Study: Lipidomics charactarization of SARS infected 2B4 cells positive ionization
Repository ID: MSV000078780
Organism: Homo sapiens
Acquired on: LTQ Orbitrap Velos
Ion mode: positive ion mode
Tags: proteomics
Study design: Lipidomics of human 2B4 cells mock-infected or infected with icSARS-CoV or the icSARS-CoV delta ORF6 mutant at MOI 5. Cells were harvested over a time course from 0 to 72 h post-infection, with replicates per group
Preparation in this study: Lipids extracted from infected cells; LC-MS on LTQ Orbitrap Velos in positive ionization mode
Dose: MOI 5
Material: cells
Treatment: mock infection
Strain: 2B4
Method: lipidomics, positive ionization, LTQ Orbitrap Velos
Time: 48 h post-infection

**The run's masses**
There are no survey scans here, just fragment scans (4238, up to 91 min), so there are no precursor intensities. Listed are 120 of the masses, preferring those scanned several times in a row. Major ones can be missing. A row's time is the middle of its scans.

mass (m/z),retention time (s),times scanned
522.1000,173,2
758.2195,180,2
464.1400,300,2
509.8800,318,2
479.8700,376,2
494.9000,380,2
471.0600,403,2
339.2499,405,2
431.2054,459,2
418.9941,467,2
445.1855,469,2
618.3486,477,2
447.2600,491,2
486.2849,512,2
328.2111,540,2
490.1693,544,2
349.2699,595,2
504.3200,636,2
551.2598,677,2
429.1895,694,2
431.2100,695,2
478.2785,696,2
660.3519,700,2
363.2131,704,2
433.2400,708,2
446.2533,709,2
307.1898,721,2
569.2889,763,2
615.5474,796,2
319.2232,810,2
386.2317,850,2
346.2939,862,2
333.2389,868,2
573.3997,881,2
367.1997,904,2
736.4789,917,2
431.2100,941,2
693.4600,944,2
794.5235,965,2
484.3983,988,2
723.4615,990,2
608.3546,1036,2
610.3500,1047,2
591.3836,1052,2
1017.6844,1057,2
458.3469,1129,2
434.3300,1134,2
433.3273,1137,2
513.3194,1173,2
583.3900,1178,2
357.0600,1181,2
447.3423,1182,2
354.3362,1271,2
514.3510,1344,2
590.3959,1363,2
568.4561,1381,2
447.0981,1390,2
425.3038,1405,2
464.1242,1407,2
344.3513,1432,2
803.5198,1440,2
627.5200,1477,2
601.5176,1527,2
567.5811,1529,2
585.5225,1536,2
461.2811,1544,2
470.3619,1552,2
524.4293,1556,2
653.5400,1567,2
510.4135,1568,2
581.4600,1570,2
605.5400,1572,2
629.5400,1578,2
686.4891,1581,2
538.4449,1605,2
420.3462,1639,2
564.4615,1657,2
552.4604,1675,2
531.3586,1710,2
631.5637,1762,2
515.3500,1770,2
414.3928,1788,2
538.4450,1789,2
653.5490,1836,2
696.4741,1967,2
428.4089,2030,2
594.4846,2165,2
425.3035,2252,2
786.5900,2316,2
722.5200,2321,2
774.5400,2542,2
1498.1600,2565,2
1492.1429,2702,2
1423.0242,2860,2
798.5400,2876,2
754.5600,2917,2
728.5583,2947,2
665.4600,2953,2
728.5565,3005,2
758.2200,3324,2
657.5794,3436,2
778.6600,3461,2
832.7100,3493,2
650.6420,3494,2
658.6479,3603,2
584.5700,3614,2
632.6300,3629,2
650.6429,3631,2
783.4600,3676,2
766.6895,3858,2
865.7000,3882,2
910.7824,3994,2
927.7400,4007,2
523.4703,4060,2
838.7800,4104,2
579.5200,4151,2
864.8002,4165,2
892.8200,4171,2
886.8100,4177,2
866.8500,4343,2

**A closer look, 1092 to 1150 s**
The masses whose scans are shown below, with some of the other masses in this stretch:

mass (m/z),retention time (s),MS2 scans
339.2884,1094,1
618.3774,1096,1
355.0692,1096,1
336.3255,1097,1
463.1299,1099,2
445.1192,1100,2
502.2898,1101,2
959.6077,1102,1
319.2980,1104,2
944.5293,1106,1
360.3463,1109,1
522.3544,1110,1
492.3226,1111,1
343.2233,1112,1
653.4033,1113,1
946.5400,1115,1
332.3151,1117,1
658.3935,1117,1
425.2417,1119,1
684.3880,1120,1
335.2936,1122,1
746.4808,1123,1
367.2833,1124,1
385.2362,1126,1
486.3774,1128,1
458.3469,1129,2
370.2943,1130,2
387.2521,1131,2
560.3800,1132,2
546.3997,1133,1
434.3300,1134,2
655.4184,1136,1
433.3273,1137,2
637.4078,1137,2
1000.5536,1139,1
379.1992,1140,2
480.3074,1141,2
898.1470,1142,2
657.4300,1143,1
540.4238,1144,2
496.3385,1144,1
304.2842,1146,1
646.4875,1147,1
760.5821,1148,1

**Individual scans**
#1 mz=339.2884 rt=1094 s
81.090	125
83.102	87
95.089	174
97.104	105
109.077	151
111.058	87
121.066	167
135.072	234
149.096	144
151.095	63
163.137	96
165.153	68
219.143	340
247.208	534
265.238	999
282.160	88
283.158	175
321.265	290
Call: Best ion formula, uncertain: C21H39O3+. A better scan would help confirm this. Some main peaks are unassigned, so the spectrum may be mixed.

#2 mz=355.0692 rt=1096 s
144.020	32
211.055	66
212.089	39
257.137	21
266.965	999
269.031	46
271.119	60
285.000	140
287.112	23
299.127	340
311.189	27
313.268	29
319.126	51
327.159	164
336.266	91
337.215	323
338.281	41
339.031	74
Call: Reads as siloxane background ion. A better scan would help confirm this.

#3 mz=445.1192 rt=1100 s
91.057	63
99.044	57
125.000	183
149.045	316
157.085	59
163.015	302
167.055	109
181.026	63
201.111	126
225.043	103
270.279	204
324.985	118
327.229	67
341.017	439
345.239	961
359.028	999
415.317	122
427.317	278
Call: Reads as siloxane background ion.

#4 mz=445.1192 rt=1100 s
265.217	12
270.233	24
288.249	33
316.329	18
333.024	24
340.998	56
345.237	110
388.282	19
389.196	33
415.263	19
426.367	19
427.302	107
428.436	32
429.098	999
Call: Reads as siloxane background ion. A better scan would help confirm this.

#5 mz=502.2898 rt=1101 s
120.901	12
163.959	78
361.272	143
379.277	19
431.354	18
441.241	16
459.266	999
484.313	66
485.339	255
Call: Precursor loses C2H8NO4P to 361.272. Ion formula C23H46NNaO7P+; adduct and structure open. A better scan would help confirm this. Some main peaks are unassigned, so the spectrum may be mixed.

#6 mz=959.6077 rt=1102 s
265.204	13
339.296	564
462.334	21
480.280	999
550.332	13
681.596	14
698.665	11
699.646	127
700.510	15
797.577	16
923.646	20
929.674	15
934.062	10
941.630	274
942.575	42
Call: Likely the lipid LPE 18:1 (C23H46NO7P, [2M+H]+). Another ion of the same compound would help confirm this.

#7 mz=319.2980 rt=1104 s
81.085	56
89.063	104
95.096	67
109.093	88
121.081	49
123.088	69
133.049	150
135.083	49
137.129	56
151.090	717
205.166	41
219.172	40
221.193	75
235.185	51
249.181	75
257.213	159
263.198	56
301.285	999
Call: Best ion formula, uncertain: C22H39O+. A better scan would help confirm this.

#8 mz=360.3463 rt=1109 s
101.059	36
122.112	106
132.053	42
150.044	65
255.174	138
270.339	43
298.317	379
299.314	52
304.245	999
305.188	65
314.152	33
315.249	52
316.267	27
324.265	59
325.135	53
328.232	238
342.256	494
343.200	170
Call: Best ion formula, uncertain: C21H46NO3+. A better scan would help confirm this. Some main peaks are unassigned, so the spectrum may be mixed.

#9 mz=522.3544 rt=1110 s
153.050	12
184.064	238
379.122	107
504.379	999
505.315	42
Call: Best ion formula, uncertain: C26H53NO7P+. Some main peaks are unassigned, so the spectrum may be mixed.

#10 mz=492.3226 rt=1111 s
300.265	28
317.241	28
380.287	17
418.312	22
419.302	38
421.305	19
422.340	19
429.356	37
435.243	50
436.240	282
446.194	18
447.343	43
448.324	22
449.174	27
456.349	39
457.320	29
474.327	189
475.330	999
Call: Best ion formula, uncertain: C28H47NO4P+. Another ion of the same compound would help confirm this. Some main peaks are unassigned, so the spectrum may be mixed.

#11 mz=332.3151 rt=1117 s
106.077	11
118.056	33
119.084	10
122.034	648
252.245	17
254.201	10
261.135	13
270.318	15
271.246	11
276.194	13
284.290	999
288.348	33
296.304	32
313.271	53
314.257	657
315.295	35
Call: Ion formula C19H42NO3+; adduct and structure open. A better scan would help confirm this. Some main peaks are unassigned, so the spectrum may be mixed.

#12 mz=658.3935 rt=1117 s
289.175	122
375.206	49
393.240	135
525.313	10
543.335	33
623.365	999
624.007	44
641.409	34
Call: Ion formula C37H56NO9+; adduct and structure open. A better scan would help confirm this.

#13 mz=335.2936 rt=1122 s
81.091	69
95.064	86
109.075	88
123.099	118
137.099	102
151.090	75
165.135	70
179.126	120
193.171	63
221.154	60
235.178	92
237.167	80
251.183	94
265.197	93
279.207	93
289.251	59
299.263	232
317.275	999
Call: Best ion formula, uncertain: C22H39O2+. A better scan would help confirm this. Some main peaks are unassigned, so the spectrum may be mixed.

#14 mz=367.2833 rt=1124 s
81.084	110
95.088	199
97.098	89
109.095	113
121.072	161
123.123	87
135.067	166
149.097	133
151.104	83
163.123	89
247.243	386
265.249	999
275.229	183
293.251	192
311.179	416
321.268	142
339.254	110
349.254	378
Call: Peaks explained: 247.243 C18H31+, 149.097 C10H13O+. Best ion formula, uncertain: C22H39O4+. Some main peaks are unassigned, so the spectrum may be mixed.

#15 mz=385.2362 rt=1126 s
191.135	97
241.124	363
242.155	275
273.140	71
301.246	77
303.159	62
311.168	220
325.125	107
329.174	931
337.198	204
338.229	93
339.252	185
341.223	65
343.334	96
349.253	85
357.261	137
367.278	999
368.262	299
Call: Precursor loses C4H8 to 329.174. Peaks explained: 329.174 C20H25O4+, 303.159 C18H23O4+. Best ion formula, uncertain: C24H33O4+. Some main peaks are unassigned, so the spectrum may be mixed.

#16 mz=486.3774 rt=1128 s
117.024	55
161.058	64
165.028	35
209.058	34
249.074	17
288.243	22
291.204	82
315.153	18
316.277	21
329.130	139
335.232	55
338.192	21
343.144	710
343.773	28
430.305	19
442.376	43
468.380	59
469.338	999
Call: Best ion formula, uncertain: C27H52NO6+. A better scan would help confirm this.

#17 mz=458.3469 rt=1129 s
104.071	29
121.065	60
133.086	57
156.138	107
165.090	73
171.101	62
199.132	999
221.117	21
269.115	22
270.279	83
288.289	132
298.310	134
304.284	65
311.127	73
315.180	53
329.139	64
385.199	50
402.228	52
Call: Assigned product ions: 298.310 C19H40NO+, 199.132 C11H19O3+. Best ion formula, uncertain: C25H48NO6+.
Candidates for C25H44O6 [M+NH4]+, with the chance of each: CCCCCCCCCc1ccc(OCCOCCOCCOCCOCCO)cc1 0.15; something else 0.85

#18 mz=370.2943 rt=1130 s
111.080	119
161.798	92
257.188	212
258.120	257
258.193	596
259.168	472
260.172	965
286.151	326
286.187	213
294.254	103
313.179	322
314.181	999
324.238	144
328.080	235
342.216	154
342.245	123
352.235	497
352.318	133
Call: Best ion formula, uncertain: C21H40NO4+.

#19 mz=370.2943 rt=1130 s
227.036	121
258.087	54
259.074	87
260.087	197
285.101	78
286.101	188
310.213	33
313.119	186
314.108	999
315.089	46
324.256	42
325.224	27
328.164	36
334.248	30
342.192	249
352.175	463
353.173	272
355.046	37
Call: Best ion formula, uncertain: C21H40NO4+. Some main peaks are unassigned, so the spectrum may be mixed.

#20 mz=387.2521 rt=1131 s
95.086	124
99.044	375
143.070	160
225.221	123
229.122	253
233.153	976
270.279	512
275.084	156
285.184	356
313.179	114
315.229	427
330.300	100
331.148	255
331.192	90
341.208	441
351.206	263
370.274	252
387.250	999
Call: Fragments: 285.184 C19H25O2+, 233.153 C15H21O2+, 99.044 C5H7O2+. Likely formula C24H34O4 ([M+H]+, ion C24H35O4+).

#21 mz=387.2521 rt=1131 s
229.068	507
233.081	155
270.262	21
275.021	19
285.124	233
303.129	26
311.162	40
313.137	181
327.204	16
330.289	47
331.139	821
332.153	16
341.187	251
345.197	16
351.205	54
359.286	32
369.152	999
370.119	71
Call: Best ion formula, uncertain: C24H35O4+. A better scan would help confirm this. Some main peaks are unassigned, so the spectrum may be mixed.

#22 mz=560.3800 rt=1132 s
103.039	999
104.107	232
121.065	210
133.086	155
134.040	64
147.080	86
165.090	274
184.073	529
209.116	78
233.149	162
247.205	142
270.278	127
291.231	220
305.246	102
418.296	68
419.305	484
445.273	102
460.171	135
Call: Small ions: 133.086 C6H13O3+, 121.065 C8H9O+, 104.107 C5H14NO+, 103.039 C4H7O3+. Often a marker: 133.086 (polyethylene glycol unit), 104.107 (choline); isomers are possible.

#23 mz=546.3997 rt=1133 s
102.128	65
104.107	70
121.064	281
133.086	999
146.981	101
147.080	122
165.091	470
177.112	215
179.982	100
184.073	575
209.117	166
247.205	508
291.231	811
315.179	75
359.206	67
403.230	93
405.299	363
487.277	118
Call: Small ions: 133.086 C6H13O3+, 121.064 C8H9O+, 104.107 C5H14NO+, 102.128 C6H16N+. Often a marker: 133.086 (polyethylene glycol unit); isomers are possible.

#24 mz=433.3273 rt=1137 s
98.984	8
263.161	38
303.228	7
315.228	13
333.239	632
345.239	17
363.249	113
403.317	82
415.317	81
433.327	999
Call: Precursor loses H2O to 415.317, CH2O to 403.317. Formula candidates: C25H46NaO4+ 0.37; C22H45N2O6+ 0.28.

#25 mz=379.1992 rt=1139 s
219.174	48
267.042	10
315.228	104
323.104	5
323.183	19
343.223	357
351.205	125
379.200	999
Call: Precursor loses CO to 351.205, HCl to 343.223. Fragments: 351.205 C19H33ClNaO2+, 343.223 C20H32NaO3+. Best ion formula, uncertain: C20H33ClNaO3+.

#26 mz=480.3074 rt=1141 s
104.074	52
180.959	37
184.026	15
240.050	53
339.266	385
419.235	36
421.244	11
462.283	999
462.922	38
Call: Ion formula C23H47NO7P+; adduct and structure open. A better scan would help confirm this. Some main peaks are unassigned, so the spectrum may be mixed.

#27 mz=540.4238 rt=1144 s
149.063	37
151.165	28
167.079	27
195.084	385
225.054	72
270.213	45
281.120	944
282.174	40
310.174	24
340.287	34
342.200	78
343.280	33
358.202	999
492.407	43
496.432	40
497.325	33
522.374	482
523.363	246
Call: Best ion formula, uncertain: C31H58NO6+. A better scan would help confirm this. Some main peaks are unassigned, so the spectrum may be mixed.

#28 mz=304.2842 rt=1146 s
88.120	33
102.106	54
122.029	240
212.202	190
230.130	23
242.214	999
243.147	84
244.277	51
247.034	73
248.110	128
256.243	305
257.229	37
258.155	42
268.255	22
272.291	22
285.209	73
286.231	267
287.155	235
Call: Best ion formula, uncertain: C17H38NO3+. A better scan would help confirm this. Some main peaks are unassigned, so the spectrum may be mixed.

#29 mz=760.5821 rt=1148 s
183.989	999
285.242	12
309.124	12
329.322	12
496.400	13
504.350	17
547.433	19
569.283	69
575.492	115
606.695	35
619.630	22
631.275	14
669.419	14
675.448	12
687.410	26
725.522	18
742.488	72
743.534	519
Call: Best ion formula, uncertain: C42H83NO8P+. A better scan would help confirm this.

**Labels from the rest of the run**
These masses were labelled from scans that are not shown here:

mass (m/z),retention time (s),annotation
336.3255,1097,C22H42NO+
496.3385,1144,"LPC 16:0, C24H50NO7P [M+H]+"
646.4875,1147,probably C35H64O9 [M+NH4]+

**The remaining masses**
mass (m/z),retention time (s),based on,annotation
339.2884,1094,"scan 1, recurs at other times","tentatively C21H39O3+ (the spectrum may be mixed) (perhaps background, or a peak's tail)"
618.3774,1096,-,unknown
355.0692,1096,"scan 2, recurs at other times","probably a siloxane background ion (perhaps background, or a peak's tail)"
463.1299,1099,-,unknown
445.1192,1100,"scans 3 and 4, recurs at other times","probably a siloxane background ion (perhaps background, or a peak's tail)"
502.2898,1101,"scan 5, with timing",probably [M+Na]+ of the molecule that gives 959.6077 (likely LPE 18:1)
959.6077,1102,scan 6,"likely LPE 18:1, C23H46NO7P [2M+H]+"
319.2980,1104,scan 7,tentatively C22H39O+
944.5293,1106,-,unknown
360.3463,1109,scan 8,tentatively C21H46NO3+ (the spectrum may be mixed)
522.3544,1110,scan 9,tentatively C26H53NO7P+ (the spectrum may be mixed)
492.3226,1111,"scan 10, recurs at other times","tentatively C28H47NO4P+ (the spectrum may be mixed) (perhaps background, or a peak's tail)"
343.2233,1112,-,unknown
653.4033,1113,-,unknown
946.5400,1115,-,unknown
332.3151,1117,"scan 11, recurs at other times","probably C19H42NO3+ (the spectrum may be mixed) (perhaps background, or a peak's tail)"
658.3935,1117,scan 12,probably C37H56NO9+
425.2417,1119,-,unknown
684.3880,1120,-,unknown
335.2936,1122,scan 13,tentatively C22H39O2+ (the spectrum may be mixed)
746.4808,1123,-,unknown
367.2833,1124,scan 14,tentatively C22H39O4+ (the spectrum may be mixed)
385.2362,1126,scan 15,tentatively C24H33O4+ (the spectrum may be mixed)
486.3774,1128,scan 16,tentatively C27H52NO6+
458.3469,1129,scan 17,tentatively C25H48NO6+
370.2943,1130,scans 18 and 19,tentatively C21H40NO4+
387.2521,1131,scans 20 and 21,probably C24H34O4 [M+H]+
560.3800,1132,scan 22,unknown
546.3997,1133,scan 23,unknown
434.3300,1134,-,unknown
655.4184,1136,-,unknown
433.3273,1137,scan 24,unknown
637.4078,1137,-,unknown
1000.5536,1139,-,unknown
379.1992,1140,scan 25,tentatively C20H33ClNaO3+
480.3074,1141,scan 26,probably C23H47NO7P+ (the spectrum may be mixed)
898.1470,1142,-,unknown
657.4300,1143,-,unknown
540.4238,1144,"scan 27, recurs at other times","tentatively C31H58NO6+ (the spectrum may be mixed) (perhaps background, or a peak's tail)"
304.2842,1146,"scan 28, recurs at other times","tentatively C17H38NO3+ (the spectrum may be mixed) (perhaps background, or a peak's tail)"
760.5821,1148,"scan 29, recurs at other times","tentatively C42H83NO8P+ (perhaps background, or a peak's tail)"

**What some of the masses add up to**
- At 1102 s, 2 masses probably come from one molecule, likely LPE 18:1 (C23H46NO7P): 959.6077 [2M+H]+ and 502.2898 [M+Na]+.